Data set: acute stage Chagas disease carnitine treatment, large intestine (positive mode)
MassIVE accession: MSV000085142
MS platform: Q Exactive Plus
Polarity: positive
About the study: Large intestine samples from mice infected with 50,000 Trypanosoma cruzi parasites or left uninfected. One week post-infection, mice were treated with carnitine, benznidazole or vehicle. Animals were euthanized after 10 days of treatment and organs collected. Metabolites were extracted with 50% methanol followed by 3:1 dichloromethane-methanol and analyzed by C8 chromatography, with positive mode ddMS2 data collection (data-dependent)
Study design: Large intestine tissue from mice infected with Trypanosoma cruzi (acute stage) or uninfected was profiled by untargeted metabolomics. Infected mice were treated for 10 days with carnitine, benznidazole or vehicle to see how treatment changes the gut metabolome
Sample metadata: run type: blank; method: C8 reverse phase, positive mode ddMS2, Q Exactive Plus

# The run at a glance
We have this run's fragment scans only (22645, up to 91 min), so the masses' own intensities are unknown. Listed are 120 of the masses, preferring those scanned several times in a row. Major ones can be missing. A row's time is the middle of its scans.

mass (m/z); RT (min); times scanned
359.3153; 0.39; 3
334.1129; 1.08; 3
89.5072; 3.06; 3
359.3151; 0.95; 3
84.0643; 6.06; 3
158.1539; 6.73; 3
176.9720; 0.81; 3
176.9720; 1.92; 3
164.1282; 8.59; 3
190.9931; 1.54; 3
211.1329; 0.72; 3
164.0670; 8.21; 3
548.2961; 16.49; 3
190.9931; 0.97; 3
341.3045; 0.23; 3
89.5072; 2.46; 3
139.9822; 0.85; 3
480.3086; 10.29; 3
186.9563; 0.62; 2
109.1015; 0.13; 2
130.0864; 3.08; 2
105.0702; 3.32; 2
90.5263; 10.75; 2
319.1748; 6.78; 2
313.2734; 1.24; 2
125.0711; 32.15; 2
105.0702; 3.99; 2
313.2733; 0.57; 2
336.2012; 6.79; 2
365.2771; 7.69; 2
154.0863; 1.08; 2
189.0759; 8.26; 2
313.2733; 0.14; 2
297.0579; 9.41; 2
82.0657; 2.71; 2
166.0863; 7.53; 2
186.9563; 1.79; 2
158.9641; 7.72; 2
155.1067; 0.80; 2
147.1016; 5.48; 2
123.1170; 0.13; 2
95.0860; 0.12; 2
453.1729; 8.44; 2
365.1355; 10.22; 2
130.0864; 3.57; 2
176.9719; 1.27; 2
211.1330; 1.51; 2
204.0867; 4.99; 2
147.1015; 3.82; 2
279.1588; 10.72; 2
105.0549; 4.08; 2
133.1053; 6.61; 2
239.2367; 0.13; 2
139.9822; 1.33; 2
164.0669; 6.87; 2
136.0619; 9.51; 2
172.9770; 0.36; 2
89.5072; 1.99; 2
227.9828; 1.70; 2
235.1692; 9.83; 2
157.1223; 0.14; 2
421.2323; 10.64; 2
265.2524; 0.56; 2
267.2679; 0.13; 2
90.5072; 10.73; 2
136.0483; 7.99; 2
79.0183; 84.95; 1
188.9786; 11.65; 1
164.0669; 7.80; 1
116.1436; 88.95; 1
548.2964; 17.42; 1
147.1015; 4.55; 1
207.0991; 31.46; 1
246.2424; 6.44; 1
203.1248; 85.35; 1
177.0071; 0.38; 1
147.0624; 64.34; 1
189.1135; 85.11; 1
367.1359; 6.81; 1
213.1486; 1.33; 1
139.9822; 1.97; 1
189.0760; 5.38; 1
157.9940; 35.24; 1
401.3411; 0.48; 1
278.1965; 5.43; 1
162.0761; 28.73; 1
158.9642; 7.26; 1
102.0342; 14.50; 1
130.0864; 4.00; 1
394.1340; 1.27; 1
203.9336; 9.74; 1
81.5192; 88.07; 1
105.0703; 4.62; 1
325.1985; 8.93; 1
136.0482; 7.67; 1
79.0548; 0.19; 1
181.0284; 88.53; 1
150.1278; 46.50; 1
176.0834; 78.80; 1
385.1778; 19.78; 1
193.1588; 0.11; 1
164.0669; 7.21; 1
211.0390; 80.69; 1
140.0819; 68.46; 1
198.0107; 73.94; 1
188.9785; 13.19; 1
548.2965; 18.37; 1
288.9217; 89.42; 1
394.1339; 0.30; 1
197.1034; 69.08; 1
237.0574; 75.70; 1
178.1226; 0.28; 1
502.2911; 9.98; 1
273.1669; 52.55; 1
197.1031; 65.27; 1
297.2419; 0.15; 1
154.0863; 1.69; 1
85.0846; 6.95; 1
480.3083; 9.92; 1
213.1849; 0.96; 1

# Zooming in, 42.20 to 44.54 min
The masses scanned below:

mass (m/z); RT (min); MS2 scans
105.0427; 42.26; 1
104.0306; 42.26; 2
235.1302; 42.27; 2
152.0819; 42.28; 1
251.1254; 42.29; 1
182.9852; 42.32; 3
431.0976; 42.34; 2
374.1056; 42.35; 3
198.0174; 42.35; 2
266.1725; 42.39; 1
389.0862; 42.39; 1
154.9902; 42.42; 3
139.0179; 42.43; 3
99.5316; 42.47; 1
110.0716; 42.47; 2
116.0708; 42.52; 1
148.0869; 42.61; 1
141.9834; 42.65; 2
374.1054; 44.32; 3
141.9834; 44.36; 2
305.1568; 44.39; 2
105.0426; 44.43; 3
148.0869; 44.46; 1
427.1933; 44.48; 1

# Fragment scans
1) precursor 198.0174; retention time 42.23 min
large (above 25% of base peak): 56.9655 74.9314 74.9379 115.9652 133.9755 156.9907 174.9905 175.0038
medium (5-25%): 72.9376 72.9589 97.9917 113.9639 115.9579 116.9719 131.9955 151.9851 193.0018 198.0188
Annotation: Reads as inorganic or metal-containing ion.

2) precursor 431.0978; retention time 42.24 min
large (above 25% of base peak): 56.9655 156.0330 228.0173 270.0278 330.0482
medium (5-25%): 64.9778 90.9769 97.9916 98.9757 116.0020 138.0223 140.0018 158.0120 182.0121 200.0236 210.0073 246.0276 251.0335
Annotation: Reads as calcium adduct ion (CaC15H23N2O10+).

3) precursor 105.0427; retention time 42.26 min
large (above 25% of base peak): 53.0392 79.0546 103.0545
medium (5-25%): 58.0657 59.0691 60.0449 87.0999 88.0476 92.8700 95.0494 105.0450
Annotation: No annotation.

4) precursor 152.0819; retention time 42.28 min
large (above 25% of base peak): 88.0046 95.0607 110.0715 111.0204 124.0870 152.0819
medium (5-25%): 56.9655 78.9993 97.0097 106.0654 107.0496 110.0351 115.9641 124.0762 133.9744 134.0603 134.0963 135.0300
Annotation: Tentative composition C7H10N3O+.

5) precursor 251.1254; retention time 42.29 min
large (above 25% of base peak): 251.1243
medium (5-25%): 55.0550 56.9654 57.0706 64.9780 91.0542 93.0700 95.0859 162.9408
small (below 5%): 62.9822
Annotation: Small ions: 95.0859 C7H11+, 93.0700 C7H9+.

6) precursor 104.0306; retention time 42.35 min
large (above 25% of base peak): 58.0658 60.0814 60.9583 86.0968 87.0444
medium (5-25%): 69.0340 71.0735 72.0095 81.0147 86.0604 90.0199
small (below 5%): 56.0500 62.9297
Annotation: No annotation.

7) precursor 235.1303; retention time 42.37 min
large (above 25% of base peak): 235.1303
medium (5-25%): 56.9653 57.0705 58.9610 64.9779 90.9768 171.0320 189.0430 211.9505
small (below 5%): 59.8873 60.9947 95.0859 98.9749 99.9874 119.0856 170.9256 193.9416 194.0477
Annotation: Small ions: 95.0859 C7H11+.

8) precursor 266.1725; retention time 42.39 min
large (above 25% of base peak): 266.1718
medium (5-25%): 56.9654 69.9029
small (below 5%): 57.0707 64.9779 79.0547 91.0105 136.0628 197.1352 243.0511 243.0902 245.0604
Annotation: Ion formula C13H25NNaO3+; adduct and structure open. Another ion of the same compound would help confirm this.

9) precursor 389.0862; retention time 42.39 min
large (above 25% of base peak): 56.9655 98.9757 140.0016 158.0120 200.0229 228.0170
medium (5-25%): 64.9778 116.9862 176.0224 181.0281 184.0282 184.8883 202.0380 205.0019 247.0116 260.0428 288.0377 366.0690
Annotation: Reads as calcium adduct ion (CaC13H21N2O9+).

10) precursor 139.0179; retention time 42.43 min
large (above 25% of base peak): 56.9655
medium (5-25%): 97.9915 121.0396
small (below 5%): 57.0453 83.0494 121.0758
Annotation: Reads as calcium adduct ion (CaC4H7N2O+). A better scan would help confirm this.

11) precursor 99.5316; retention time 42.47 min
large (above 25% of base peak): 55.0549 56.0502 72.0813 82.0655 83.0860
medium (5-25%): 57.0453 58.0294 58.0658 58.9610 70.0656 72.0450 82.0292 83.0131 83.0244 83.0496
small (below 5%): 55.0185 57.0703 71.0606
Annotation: No annotation.

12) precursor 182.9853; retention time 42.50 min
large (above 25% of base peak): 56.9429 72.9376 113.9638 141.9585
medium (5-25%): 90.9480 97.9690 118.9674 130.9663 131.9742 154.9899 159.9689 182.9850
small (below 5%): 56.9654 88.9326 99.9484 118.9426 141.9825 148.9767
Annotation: Reads as inorganic or metal-containing ion.

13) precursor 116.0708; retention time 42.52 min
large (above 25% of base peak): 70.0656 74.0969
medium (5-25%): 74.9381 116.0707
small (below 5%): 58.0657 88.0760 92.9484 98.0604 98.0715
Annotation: Likely Proline, O=C(O)C1CCCN1 or a close isomer (C5H9NO2, [M+H]+). Class: Carboxylic acids and derivatives.
Peaks:
- 70.0656 C4H8N+ (loss of CH2O2)
- 116.0707 C5H10NO2+ precursor
Chance of each structure for C5H9NO2 [M+H]+:
- Proline, O=C(O)C1CCCN1, p=40%
- 2-(prop-1-enylamino)acetic acid, CC=CNCC(=O)O, p=3%
- other, p=57%

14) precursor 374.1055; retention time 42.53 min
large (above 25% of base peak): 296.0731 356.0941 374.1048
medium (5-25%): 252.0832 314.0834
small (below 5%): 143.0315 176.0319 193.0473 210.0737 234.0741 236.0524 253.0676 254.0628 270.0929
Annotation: Ion C13H21NNaO10+, likely [M+Na]+ of C13H21NO10; structure open.

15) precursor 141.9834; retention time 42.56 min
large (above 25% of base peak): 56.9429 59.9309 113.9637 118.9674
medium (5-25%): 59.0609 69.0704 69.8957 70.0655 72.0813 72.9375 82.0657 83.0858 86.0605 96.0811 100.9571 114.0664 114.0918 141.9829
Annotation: Not annotated.

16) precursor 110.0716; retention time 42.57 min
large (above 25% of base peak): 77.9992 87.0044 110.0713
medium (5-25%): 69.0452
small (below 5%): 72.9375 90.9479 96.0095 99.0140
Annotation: Ion C5H8N3+, likely [M+H]+ of C5H7N3; structure open. Much of the strong signal is not assigned to this ion.

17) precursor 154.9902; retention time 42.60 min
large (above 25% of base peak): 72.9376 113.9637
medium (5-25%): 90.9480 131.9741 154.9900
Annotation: Reads as inorganic or metal-containing ion.

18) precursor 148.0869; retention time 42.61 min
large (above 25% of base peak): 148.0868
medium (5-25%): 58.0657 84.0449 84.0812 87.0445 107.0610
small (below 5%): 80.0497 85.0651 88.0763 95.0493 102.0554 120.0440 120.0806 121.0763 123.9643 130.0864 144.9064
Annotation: Neutral losses: HCN to 121.0763. Small ions: 121.0763 C7H9N2+, 120.0806 C8H10N+, 95.0493 C6H7O+, 85.0651 C5H9O+, 84.0812 C5H10N+, 80.0497 C5H6N+.

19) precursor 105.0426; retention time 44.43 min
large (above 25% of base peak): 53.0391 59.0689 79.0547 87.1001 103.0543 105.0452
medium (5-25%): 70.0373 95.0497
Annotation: No confident match or formula.

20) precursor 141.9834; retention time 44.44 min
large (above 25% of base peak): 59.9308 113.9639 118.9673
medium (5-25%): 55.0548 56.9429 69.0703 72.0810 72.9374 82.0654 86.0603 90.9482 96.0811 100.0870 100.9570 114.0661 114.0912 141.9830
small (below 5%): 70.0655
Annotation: No annotation.

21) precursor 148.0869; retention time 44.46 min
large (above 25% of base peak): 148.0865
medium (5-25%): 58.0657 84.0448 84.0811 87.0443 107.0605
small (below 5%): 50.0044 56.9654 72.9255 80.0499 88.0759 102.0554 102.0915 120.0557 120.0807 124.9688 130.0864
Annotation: Tentative composition C8H10N3+.

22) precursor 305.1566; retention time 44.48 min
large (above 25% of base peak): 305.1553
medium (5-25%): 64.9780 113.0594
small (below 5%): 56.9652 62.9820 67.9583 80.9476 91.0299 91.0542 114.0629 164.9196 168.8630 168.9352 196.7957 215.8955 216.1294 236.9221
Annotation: Small ions: 113.0594 C6H9O2+, 91.0542 C7H7+.

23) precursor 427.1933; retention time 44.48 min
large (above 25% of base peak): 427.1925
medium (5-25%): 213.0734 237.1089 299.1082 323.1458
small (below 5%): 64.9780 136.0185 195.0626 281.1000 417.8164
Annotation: Ion C19H32NaO9+, likely [M+Na]+ of C19H32O9; structure open. Class: Carboxylic acids and derivatives.
Peaks:
- 195.0626 C8H12NaO4+
- 213.0734 C8H14NaO5+
- 237.1089 C11H18NaO4+
- 281.1000 C12H18NaO6+
- 323.1458 C15H24NaO6+
- 427.1925 C19H32NaO9+ precursor
Chance of each structure for C19H32O9 [M+Na]+:
- CC(O)CC(=O)OC(C)CC(=O)OC(C)CC(=O)OC(C)CC(=O)OC(C)C (in silico), p=20%
- other, p=80%

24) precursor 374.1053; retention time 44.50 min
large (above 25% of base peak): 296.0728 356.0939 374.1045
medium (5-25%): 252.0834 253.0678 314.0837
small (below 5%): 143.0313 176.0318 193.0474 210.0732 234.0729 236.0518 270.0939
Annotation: Ion C13H21NNaO10+, likely [M+Na]+ of C13H21NO10; structure open.

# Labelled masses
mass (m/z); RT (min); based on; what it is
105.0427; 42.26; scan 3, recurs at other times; unknown (perhaps background, or a peak's tail)
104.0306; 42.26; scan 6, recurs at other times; unknown (perhaps background, or a peak's tail)
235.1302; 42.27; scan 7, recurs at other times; unknown (perhaps background, or a peak's tail)
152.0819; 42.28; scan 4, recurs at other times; tentatively C7H10N3O+ (perhaps background, or a peak's tail)
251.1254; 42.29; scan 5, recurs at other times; unknown (perhaps background, or a peak's tail)
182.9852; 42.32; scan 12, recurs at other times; probably an inorganic or metal-containing ion (perhaps background, or a peak's tail)
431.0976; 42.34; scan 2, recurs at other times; probably a calcium adduct ion (perhaps background, or a peak's tail)
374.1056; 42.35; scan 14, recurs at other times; probably C13H21NO10 [M+Na]+ (perhaps background, or a peak's tail)
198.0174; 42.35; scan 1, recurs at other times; probably an inorganic or metal-containing ion (perhaps background, or a peak's tail)
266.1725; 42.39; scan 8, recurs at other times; probably C13H25NNaO3+ (perhaps background, or a peak's tail)
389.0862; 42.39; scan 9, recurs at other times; probably a calcium adduct ion (perhaps background, or a peak's tail)
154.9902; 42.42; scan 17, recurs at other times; probably an inorganic or metal-containing ion (perhaps background, or a peak's tail)
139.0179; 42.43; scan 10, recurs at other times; probably a calcium adduct ion (perhaps background, or a peak's tail)
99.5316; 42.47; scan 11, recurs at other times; unknown (perhaps background, or a peak's tail)
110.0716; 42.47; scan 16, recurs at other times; probably C5H7N3 [M+H]+ (the spectrum may be mixed) (perhaps background, or a peak's tail)
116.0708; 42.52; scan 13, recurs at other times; likely Proline or an isomer, C5H9NO2 [M+H]+ (perhaps background, or a peak's tail)
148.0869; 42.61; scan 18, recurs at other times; unknown (perhaps background, or a peak's tail)
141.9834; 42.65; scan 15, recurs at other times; unknown (perhaps background, or a peak's tail)
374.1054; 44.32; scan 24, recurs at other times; probably C13H21NO10 [M+Na]+ (perhaps background, or a peak's tail)
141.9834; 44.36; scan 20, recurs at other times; unknown (perhaps background, or a peak's tail)
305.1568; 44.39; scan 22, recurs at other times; unknown (perhaps background, or a peak's tail)
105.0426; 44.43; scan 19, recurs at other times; unknown (perhaps background, or a peak's tail)
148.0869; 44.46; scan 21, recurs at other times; tentatively C8H10N3+ (perhaps background, or a peak's tail)
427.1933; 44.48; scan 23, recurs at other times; probably C19H32O9 [M+Na]+ (perhaps background, or a peak's tail)